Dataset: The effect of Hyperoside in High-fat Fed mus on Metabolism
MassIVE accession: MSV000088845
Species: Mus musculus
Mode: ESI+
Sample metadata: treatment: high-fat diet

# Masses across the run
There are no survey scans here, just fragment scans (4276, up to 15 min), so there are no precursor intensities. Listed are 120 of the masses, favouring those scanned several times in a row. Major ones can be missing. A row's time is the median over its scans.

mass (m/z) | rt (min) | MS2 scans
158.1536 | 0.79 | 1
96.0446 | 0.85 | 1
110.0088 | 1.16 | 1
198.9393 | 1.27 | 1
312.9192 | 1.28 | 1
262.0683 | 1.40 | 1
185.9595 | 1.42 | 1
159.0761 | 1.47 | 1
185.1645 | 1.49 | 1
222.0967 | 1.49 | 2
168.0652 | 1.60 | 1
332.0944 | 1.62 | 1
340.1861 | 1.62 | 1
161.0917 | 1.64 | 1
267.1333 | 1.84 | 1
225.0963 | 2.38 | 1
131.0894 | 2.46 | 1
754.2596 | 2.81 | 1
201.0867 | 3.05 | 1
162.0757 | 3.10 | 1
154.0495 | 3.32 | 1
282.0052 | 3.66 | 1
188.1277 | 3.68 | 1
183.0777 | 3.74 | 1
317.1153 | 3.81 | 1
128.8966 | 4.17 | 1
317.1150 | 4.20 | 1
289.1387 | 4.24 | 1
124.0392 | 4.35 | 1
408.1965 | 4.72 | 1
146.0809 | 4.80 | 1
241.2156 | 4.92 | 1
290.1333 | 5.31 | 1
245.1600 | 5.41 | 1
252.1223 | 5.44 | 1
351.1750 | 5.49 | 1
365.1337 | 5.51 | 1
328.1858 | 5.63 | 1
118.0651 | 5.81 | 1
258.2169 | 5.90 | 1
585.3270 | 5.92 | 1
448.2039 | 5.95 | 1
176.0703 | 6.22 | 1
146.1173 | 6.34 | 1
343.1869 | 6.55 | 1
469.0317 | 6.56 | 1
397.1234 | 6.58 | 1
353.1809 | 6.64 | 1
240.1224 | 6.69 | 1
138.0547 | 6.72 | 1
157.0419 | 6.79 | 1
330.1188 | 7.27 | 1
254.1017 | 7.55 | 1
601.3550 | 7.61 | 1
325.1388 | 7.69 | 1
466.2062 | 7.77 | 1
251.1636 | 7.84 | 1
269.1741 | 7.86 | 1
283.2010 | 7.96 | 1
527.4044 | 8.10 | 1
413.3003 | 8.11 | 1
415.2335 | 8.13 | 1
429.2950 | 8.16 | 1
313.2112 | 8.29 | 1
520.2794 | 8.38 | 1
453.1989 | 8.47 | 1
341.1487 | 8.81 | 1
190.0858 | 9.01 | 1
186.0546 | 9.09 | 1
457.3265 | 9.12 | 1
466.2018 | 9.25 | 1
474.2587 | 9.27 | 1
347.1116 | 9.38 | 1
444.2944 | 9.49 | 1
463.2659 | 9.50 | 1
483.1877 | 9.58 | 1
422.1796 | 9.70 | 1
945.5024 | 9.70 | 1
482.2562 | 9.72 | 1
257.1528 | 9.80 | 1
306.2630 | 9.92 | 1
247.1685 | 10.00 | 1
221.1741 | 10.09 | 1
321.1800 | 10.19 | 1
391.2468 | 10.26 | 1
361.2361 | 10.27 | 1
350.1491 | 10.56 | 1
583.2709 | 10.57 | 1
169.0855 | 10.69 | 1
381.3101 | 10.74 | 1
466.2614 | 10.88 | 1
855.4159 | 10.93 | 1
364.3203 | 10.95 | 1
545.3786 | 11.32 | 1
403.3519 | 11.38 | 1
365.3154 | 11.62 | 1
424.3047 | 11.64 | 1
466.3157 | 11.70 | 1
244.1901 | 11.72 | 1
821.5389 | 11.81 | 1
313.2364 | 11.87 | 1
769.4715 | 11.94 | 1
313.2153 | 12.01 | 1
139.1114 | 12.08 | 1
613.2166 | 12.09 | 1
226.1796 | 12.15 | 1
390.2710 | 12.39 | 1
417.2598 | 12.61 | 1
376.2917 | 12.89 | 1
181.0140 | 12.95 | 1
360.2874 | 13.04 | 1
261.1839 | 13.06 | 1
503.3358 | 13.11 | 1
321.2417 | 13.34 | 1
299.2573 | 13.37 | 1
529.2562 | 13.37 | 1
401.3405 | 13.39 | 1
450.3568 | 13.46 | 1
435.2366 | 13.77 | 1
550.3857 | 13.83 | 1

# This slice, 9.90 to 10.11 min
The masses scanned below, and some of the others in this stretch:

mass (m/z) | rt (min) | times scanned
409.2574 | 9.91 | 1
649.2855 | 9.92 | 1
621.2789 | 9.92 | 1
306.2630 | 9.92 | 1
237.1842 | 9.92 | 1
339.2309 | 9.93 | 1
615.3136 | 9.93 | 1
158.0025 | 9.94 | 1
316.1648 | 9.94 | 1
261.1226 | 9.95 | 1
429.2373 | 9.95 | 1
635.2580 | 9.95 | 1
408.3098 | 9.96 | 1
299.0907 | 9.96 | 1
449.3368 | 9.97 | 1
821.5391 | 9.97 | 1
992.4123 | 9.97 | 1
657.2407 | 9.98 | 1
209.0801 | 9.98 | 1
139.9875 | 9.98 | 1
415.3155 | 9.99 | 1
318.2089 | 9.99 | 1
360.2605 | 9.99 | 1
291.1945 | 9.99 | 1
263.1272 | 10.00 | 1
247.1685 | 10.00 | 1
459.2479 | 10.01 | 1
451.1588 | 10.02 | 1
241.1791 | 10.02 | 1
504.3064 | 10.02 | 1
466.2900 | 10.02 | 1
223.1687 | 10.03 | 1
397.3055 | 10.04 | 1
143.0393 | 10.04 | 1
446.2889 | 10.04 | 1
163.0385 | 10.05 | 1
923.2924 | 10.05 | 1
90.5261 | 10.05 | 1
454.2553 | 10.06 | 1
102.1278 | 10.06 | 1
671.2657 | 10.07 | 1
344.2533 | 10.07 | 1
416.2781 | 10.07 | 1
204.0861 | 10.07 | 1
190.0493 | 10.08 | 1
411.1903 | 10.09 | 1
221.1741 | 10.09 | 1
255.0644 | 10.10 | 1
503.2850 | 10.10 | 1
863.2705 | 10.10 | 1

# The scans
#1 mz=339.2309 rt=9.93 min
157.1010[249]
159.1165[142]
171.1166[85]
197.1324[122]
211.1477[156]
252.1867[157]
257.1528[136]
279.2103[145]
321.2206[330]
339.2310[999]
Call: The ion is C23H31O2+. Estimated probability 0.99.
Assigned peaks: 339.2310: C23H31O2+ (precursor); 321.2206: C23H29O+ loss of H2O; 279.2103: C21H27+ loss of C2H4O2; 257.1528: C17H21O2+ loss of C6H10; 252.1867: C19H24+•; 211.1477: C16H19+; 197.1324: C15H17+; 171.1166: C13H15+; 159.1165: C12H15+; 157.1010: C12H13+

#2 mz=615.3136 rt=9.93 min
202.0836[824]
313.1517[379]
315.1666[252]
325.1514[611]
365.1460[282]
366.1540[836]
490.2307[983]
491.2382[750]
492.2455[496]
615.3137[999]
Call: Tentatively Urobilinogen, CCC1=C(C)C(Cc2[nH]c(Cc3[nH]c(CC4NC(=O)C(C)=C4CC)c(C)c3CCC(=O)O)c(CCC(=O)O)c2C)NC1=O (C33H44N4O6, [M+Na]+). Estimated probability 0.62.
Assigned peaks: 615.3137: C33H44N4NaO6+ (precursor); 492.2455: C26H35N3NaO5+; 491.2382: C26H34N3NaO5+•; 490.2307: C26H33N3NaO5+; 365.1460: C16H21N4O6+; 315.1666: C13H23N4O5+; 313.1517: C16H22N2NaO3+; 202.0836: C10H13NNaO2+
Chance of each structure for C33H44N4O6 [M+Na]+: Urobilinogen, CCC1=C(C)C(Cc2[nH]c(Cc3[nH]c(CC4NC(=O)C(C)=C4CC)c(C)c3CCC(=O)O)c(CCC(=O)O)c2C)NC1=O, p=0.62; CCC1=C(C)C(Cc2[nH]c(Cc3[nH]c(CC4NC(=O)C(CC)=C4C)c(C)c3CCC(=O)O)c(CCC(=O)O)c2C)NC1=O, p=0.04; not listed, p=0.34

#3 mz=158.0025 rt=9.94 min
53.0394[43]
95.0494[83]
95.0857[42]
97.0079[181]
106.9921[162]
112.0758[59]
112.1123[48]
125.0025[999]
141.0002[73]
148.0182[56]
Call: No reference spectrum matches. No confident formula.

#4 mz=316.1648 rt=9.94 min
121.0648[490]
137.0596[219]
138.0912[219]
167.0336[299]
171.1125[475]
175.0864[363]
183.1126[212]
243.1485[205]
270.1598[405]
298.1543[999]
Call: C17H21N3O3, [M+H]+: CC(C)CC1NC(=O)C2CC3(O)c4ccccc4NC3N2C1=O or an isomer (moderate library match). Class: Organoheterocyclic compounds / Indoles and derivatives.
Assigned peaks: 298.1543: C17H20N3O2+ loss of H2O; 270.1598: C16H20N3O+ loss of CH2O2; 243.1485: C15H19N2O+ loss of C2H3NO2; 183.1126: C9H15N2O2+; 175.0864: C10H11N2O+; 171.1125: C8H15N2O2+

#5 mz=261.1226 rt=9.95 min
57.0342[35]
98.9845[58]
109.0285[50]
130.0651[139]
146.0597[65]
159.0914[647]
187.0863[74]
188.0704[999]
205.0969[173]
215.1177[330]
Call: Ion C14H17N2O3+, likely [M+H]+ of C14H16N2O3; structure open. Estimated probability 0.99. Likely class: Carboxylic acids and derivatives.
Assigned peaks: 215.1177: C13H15N2O+ loss of CH2O2; 205.0969: C11H13N2O2+ loss of C3H4O; 188.0704: C11H10NO2+ loss of C3H7NO; 187.0863: C11H11N2O+ loss of C3H6O2; 159.0914: C10H11N2+; 146.0597: C9H8NO+; 130.0651: C9H8N+; 109.0285: C6H5O2+
Chance of each structure for C14H16N2O3 [M+H]+: 3-(1H-indol-3-yl)-2-(propanoylamino)propanoic acid, CCC(=O)NC(Cc1c[nH]c2ccccc12)C(=O)O (in silico), p=0.12; not listed, p=0.88

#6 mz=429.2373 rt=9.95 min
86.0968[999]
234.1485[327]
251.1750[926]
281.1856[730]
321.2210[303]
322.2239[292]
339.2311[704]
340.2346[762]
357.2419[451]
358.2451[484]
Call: Best ion formula, uncertain: C24H33N2O5+. Estimated probability 0.77.
Assigned peaks: 357.2419: C23H33O3+ loss of CN2O2; 339.2311: C23H31O2+ loss of CH2N2O3; 321.2210: C23H29O+; 281.1856: C15H25N2O3+; 251.1750: C14H23N2O2+; 234.1485: C14H20NO2+; 86.0968: C5H12N+

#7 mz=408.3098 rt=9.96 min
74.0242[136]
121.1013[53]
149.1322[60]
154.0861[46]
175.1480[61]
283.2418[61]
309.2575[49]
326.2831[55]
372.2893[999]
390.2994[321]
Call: Ion C24H42NO4+, likely [M+H]+ of C24H41NO4; structure open. Estimated probability 0.98. Likely class: Steroids and steroid derivatives.
Assigned peaks: 390.2994: C24H40NO3+ loss of H2O; 372.2893: C24H38NO2+ loss of 2 H2O; 309.2575: C23H33+; 283.2418: C21H31+; 175.1480: C13H19+; 154.0861: C8H12NO2+; 149.1322: C11H17+; 121.1013: C9H13+; 74.0242: C2H4NO2+
Chance of each structure for C24H41NO4 [M+H]+: CC(CC(N)C(=O)O)C1CCC2C3CCC4CC(O)CCC4(C)C3CC(O)C12C (in silico), p=0.05; CC(CC(N)C(=O)O)C1CCC2C3C(O)CC4CCCCC4(C)C3CC(O)C12C, p=0.04; CC(CC(N)C(=O)O)C1CCC2C3C(O)CC4CC(O)CCC4(C)C3CCC12C (in silico), p=0.04; not listed, p=0.87

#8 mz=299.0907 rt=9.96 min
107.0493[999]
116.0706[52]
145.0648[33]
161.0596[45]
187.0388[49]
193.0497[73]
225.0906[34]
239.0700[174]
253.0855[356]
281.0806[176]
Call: The ion is C17H15O5+. Estimated probability 1.00.
Assigned peaks: 281.0806: C17H13O4+ loss of H2O; 253.0855: C16H13O3+ loss of CH2O2; 239.0700: C15H11O3+ loss of C2H4O2; 193.0497: C10H9O4+; 187.0388: C11H7O3+; 161.0596: C10H9O2+; 107.0493: C7H7O+

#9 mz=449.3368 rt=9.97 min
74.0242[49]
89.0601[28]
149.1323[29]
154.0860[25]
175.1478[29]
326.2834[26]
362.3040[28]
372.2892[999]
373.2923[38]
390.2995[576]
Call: Best ion formula, uncertain: C26H45N2O4+. Estimated probability 0.80.
Assigned peaks: 390.2995: C24H40NO3+ loss of C2H5NO; 372.2892: C24H38NO2+ loss of C2H7NO2; 74.0242: C2H4NO2+

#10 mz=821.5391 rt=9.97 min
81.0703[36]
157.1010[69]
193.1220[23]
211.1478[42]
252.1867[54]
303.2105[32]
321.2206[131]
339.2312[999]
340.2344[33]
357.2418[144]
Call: The ion is C46H77O12+. Estimated probability 0.94. Likely class: Steroids and steroid derivatives.
Assigned peaks: 357.2418: C23H33O3+; 339.2312: C23H31O2+; 321.2206: C23H29O+; 211.1478: C16H19+; 157.1010: C12H13+

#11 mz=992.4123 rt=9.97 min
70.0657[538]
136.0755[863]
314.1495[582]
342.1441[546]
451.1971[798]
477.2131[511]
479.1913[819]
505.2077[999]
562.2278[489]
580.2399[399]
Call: Tentative: Legumenin (C50H57N9O13, [M+H]+), CC(C)C1NC(=O)C2NC(=O)C(Cc3ccc(O)cc3)NC(=O)C3CCCN3C(=O)C3CC(Oc4ccc(cc4)CC(NC1=O)C(=O)NC(C(C)O)C(=O)NC(C(=O)O)Cc1cn2c2ccccc12)C(=O)N3, or a close isomer.
Assigned peaks: 342.1441: C18H20N3O4+; 314.1495: C17H20N3O3+; 136.0755: C8H10NO+; 70.0657: C4H8N+

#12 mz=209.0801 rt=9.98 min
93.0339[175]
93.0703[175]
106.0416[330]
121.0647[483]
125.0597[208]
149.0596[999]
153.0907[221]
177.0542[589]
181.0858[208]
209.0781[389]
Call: The ion is C11H13O4+. Estimated probability 1.00.
Assigned peaks: 181.0858: C10H13O3+ loss of CO; 177.0542: C10H9O3+ loss of CH4O; 153.0907: C9H13O2+ loss of C2O2; 149.0596: C9H9O2+ loss of C2H4O2; 125.0597: C7H9O2+ loss of C4H4O2; 121.0647: C8H9O+ loss of C3H4O3; 106.0416: C7H6O+•; 93.0703: C7H9+; 93.0339: C6H5O+

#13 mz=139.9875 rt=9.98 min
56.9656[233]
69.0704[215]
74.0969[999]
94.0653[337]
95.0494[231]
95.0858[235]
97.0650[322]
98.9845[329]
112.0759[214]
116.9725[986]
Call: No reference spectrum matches. No confident formula.

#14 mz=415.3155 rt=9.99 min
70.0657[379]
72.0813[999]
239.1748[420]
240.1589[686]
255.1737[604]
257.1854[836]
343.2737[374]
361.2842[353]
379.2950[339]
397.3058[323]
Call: Ion C22H43N2O5+, likely [M+H]+ of C22H42N2O5; structure open. Estimated probability 0.85.
Assigned peaks: 397.3058: C22H41N2O4+ loss of H2O; 379.2950: C22H39N2O3+ loss of 2 H2O; 361.2842: C22H37N2O2+ loss of 3 H2O; 343.2737: C22H35N2O+; 257.1854: C13H25N2O3+; 240.1589: C13H22NO3+; 239.1748: C13H23N2O2+; 72.0813: C4H10N+; 70.0657: C4H8N+

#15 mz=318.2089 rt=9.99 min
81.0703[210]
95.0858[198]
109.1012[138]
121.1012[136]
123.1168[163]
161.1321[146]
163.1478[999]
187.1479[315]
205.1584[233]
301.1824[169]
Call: Ion C16H32NO3S+, likely [M+NH4]+ of C16H28O3S; structure open. Estimated probability 0.83.
Assigned peaks: 301.1824: C16H29O3S+ loss of NH3; 205.1584: C14H21O+; 187.1479: C14H19+; 163.1478: C12H19+; 161.1321: C12H17+; 123.1168: C9H15+; 121.1012: C9H13+; 109.1012: C8H13+; 95.0858: C7H11+; 81.0703: C6H9+

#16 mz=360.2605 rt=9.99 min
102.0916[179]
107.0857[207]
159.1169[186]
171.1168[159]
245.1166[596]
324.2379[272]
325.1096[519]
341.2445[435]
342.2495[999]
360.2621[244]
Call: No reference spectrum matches. No confident formula. Mass differences fit H2O to 342.2495. By mass alone: 159.1169 C12H15+, 107.0857 C8H11+, 102.0916 C5H12NO+.

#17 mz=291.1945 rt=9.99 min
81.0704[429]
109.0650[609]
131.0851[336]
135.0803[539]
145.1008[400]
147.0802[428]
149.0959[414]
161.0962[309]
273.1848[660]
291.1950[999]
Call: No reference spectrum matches. No confident formula. Mass differences fit H2O to 273.1848. By mass alone: 149.0959 C10H13O+, 145.1008 C11H13+, 135.0803 C9H11O+, 131.0851 C10H11+, 109.0650 C7H9O+.

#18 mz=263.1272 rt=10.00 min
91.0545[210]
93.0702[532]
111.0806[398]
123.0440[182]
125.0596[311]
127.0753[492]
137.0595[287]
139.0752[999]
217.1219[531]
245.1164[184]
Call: The ion is C15H19O4+. Estimated probability 1.00.
Assigned peaks: 245.1164: C15H17O3+ loss of H2O; 217.1219: C14H17O2+ loss of CH2O2; 139.0752: C8H11O2+; 137.0595: C8H9O2+; 127.0753: C7H11O2+; 125.0596: C7H9O2+; 123.0440: C7H7O2+; 111.0806: C7H11O+; 93.0702: C7H9+; 91.0545: C7H7+

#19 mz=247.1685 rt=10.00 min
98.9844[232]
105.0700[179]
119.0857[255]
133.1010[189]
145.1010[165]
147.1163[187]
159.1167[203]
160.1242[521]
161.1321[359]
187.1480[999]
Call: The ion is C16H23O2+. Estimated probability 0.99.
Assigned peaks: 187.1480: C14H19+ loss of C2H4O2; 161.1321: C12H17+ loss of C4H6O2; 160.1242: C12H16+•; 159.1167: C12H15+ loss of C4H8O2; 147.1163: C11H15+; 145.1010: C11H13+; 133.1010: C10H13+; 119.0857: C9H11+; 105.0700: C8H9+

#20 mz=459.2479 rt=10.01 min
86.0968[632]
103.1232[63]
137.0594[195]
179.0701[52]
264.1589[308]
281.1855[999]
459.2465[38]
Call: Ion C25H35N2O6+, likely [M+H]+ of C25H34N2O6; structure open. Estimated probability 0.96. Likely class: Phenols.
Assigned peaks: 459.2465: C25H35N2O6+ (precursor); 281.1855: C15H25N2O3+; 264.1589: C15H22NO3+; 179.0701: C10H11O3+; 137.0594: C8H9O2+; 103.1232: C5H15N2+; 86.0968: C5H12N+
Chance of each structure for C25H34N2O6 [M+H]+: COc1cc(CCC(=O)NCCCCCNC(=O)CCc2ccc(O)c(OC)c2)ccc1O (in silico), p=0.18; COc1ccc(CCC(=O)NCCCCCNC(=O)CCc2ccc(OC)c(O)c2)cc1O (in silico), p=0.03; not listed, p=0.79

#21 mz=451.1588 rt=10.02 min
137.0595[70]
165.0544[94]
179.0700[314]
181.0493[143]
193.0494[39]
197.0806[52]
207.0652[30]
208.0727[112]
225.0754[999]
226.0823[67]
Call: The ion is C22H27O10+. Estimated probability 0.99.
Assigned peaks: 225.0754: C11H13O5+; 208.0727: C11H12O4+•; 197.0806: C10H13O4+; 181.0493: C9H9O4+; 179.0700: C10H11O3+; 165.0544: C9H9O3+; 137.0595: C8H9O2+

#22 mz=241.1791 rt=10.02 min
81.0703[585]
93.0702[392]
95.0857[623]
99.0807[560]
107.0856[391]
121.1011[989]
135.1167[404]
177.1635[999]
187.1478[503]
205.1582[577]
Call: The ion is C14H25O3+. Estimated probability 0.99.
Assigned peaks: 205.1582: C14H21O+ loss of 2 H2O; 187.1478: C14H19+ loss of 3 H2O; 177.1635: C13H21+ loss of CH2O2 + H2O; 135.1167: C10H15+; 121.1011: C9H13+; 107.0856: C8H11+; 99.0807: C6H11O+; 95.0857: C7H11+; 93.0702: C7H9+; 81.0703: C6H9+

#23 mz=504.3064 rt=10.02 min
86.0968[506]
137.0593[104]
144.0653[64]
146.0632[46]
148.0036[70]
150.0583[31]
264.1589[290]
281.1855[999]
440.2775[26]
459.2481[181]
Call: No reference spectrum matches. No confident formula. By mass alone: 144.0653 C6H10NO3+, 86.0968 C5H12N+.

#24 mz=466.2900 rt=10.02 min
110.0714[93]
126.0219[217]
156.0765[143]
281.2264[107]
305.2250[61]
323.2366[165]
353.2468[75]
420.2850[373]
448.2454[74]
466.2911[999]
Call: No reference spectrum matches. No confident formula. Mass differences fit CH2O2 to 420.2850. By mass alone: 156.0765 C6H10N3O2+, 110.0714 C5H8N3+.

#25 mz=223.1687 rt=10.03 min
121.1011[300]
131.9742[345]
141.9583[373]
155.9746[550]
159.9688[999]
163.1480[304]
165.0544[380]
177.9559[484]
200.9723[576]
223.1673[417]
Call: Best ion formula, uncertain: C14H23O2+. Much of the strong signal is not assigned to this ion.

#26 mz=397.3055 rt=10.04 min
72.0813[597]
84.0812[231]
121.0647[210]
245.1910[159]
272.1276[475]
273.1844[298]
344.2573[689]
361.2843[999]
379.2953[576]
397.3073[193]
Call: Ion C22H41N2O4+, likely [M+H]+ of C22H40N2O4; structure open. Estimated probability 0.84.
Assigned peaks: 397.3073: C22H41N2O4+ (precursor); 379.2953: C22H39N2O3+ loss of H2O; 361.2843: C22H37N2O2+ loss of 2 H2O; 121.0647: C8H9O+; 84.0812: C5H10N+; 72.0813: C4H10N+

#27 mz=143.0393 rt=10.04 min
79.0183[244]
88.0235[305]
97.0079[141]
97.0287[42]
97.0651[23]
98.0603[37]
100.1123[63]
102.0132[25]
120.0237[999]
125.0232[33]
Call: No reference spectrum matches. No confident formula.

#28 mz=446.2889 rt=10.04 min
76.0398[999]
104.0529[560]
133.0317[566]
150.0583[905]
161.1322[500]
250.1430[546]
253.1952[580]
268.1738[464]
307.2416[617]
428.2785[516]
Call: The ion is C26H40NO5+. Estimated probability 0.90.
Assigned peaks: 428.2785: C26H38NO4+ loss of H2O; 307.2416: C23H31+; 253.1952: C19H25+; 250.1430: C14H20NO3+; 161.1322: C12H17+; 76.0398: C2H6NO2+

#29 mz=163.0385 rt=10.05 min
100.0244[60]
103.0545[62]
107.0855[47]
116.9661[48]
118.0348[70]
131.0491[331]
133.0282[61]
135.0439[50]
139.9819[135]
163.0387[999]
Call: The ion is C9H7O3+.

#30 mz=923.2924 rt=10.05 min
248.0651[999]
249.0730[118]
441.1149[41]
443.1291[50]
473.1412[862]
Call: Best ion formula, uncertain: C44H52NaO20+. Estimated probability 0.65.
Assigned peaks: 473.1412: C22H26NaO10+; 441.1149: C21H22NaO9+; 249.0730: C11H14NaO5+; 248.0651: C11H13NaO5+•

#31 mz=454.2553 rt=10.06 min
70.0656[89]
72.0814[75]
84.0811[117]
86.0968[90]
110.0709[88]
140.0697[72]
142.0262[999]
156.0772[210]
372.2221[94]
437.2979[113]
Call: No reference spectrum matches. No confident formula. By mass alone: 156.0772 C6H10N3O2+, 110.0709 C5H8N3+, 86.0968 C5H12N+, 84.0811 C5H10N+, 70.0656 C4H8N+.

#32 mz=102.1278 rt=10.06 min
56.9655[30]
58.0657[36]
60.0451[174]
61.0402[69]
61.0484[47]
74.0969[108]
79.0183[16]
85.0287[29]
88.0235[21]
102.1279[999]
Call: Ion C6H16N+, likely [M+H]+ of C6H15N; structure open.

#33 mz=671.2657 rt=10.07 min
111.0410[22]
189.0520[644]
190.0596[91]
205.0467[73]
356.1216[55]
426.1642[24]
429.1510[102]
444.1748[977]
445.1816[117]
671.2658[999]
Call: Ion C33H44NaO13+, likely [M+Na]+ of C33H44O13; structure open. Estimated probability 0.94.
Assigned peaks: 671.2658: C33H44NaO13+ (precursor); 444.1748: C22H29NaO8+•; 429.1510: C21H26NaO8+; 205.0467: C9H10NaO4+; 189.0520: C9H10NaO3+

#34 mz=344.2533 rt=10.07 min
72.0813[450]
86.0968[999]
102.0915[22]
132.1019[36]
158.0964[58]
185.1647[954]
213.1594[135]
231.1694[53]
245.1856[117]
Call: Ion C17H34N3O4+, likely [M+H]+ of C17H33N3O4; structure open. Estimated probability 0.99. Likely class: Polypeptides.
Assigned peaks: 245.1856: C12H25N2O3+ loss of C5H9NO; 231.1694: C11H23N2O3+; 213.1594: C11H21N2O2+; 185.1647: C10H21N2O+; 158.0964: C11H12N+; 86.0968: C5H12N+; 72.0813: C4H10N+
Chance of each structure for C17H33N3O4 [M+H]+: Val-Ile-Ile, CCC(C)C(NC(=O)C(NC(=O)C(N)C(C)C)C(C)CC)C(=O)O, p=0.06; Val-Ile-Leu, CCC(C)C(NC(=O)C(N)C(C)C)C(=O)NC(CC(C)C)C(=O)O, p=0.04; Val-Leu-Ile, CCC(C)C(NC(=O)C(CC(C)C)NC(=O)C(N)C(C)C)C(=O)O, p=0.03; not listed, p=0.87

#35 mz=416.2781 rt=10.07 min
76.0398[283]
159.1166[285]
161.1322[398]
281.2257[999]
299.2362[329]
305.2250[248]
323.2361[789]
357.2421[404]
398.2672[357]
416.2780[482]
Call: Ion C25H38NO4+, likely [M+H-2H2O]+ of C25H41NO6; structure open. Estimated probability 0.84. Likely class: Steroids and steroid derivatives.
Assigned peaks: 416.2780: C25H38NO4+ (precursor); 357.2421: C23H33O3+ loss of C2H5NO; 323.2361: C23H31O+ loss of C2H7NO3; 299.2362: C21H31O+; 281.2257: C21H29+; 161.1322: C12H17+; 159.1166: C12H15+; 76.0398: C2H6NO2+
Chance of each structure for C25H41NO6 [M+H-2H2O]+: CC(CC(=O)NCC(=O)O)C1CCC2C3C(O)C(O)C4CC(O)CCC4(C)C3CCC12C (in silico), p=0.15; not listed, p=0.85

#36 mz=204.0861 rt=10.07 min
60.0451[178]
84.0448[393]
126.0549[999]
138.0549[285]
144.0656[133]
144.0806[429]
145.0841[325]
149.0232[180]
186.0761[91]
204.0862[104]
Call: Likely N-acetylglucosamine, CC(=O)NC1C(O)OC(CO)C(O)C1O or a close isomer (C8H15NO6, [M+H-H2O]+). Estimated probability 0.75. Likely class: Organooxygen compounds.
Assigned peaks: 204.0862: C8H14NO5+ (precursor); 186.0761: C8H12NO4+ loss of H2O; 144.0656: C6H10NO3+ loss of C2H4O2; 138.0549: C7H8NO2+; 126.0549: C6H8NO2+ loss of C2H6O3; 84.0448: C4H6NO+; 60.0451: C2H6NO+
Chance of each structure for C8H15NO6 [M+H-H2O]+: N-acetylglucosamine, CC(=O)NC1C(O)OC(CO)C(O)C1O, p=0.22; N-Acetyl-D-Mannosamine, CC(=O)NC(C=O)C(O)C(O)C(O)CO, p=0.05; not listed, p=0.73

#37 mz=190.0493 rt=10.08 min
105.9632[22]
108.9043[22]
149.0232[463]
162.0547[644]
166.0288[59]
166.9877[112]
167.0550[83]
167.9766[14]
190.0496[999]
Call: Best ion formula, uncertain: C10H8NO3+. The call may need more than this one scan. Estimated probability 0.84.
Assigned peaks: 190.0496: C10H8NO3+ (precursor); 162.0547: C9H8NO2+ loss of CO; 149.0232: C8H5O3+ loss of C2H3N

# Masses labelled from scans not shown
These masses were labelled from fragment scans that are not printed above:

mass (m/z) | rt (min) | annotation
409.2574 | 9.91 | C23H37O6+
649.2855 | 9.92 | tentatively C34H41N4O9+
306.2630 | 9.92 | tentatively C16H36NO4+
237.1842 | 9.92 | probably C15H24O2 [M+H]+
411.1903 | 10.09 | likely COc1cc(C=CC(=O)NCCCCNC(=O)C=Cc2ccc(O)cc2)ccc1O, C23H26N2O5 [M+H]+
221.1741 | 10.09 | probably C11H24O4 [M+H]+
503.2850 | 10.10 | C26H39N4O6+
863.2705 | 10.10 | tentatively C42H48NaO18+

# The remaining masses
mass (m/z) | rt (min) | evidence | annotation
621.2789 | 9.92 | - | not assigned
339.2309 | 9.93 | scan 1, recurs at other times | C23H31O2+ (perhaps background, or a peak's tail)
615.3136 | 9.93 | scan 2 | tentatively Urobilinogen, C33H44N4O6 [M+Na]+
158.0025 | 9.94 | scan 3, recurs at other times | not assigned (perhaps background, or a peak's tail)
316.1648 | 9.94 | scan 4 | tentatively CC(C)CC1NC(=O)C2CC3(O)c4ccccc4NC3N2C1=O or an isomer, C17H21N3O3 [M+H]+
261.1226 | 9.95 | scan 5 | probably C14H16N2O3 [M+H]+
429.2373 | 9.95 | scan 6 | tentatively C24H33N2O5+
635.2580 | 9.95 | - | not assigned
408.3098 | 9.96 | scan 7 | probably C24H41NO4 [M+H]+
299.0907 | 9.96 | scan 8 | C17H15O5+
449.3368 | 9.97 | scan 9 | tentatively C26H45N2O4+
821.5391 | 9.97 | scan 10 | C46H77O12+
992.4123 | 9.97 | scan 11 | tentatively Legumenin or an isomer, C50H57N9O13 [M+H]+
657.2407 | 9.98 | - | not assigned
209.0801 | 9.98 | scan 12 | C11H13O4+
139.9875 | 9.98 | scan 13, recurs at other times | not assigned (perhaps background, or a peak's tail)
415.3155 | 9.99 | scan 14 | probably C22H42N2O5 [M+H]+
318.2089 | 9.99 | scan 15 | probably C16H28O3S [M+NH4]+
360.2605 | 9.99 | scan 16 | not assigned
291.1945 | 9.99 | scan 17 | not assigned
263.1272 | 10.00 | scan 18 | C15H19O4+
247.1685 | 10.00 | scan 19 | C16H23O2+
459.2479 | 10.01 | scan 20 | probably C25H34N2O6 [M+H]+
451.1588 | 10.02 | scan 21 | C22H27O10+
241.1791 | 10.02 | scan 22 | C14H25O3+
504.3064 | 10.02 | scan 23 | not assigned
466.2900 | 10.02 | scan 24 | not assigned
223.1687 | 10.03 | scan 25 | tentatively C14H23O2+ (the spectrum may be mixed)
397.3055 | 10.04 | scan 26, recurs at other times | probably C22H40N2O4 [M+H]+ (perhaps background, or a peak's tail)
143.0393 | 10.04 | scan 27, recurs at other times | not assigned (perhaps background, or a peak's tail)
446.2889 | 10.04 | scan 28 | C26H40NO5+
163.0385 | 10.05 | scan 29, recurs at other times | probably C9H7O3+ (perhaps background, or a peak's tail)
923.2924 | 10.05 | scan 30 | tentatively C44H52NaO20+
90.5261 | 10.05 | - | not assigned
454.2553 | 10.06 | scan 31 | not assigned
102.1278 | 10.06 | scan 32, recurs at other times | probably C6H15N [M+H]+ (perhaps background, or a peak's tail)
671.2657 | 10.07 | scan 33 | probably C33H44O13 [M+Na]+
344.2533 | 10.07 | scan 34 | probably C17H33N3O4 [M+H]+
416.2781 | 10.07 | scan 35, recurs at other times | probably C25H41NO6 [M+H-2H2O]+ (perhaps background, or a peak's tail)
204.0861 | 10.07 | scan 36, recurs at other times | likely N-acetylglucosamine or an isomer, C8H15NO6 [M+H-H2O]+ (perhaps background, or a peak's tail)
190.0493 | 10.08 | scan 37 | tentatively C10H8NO3+
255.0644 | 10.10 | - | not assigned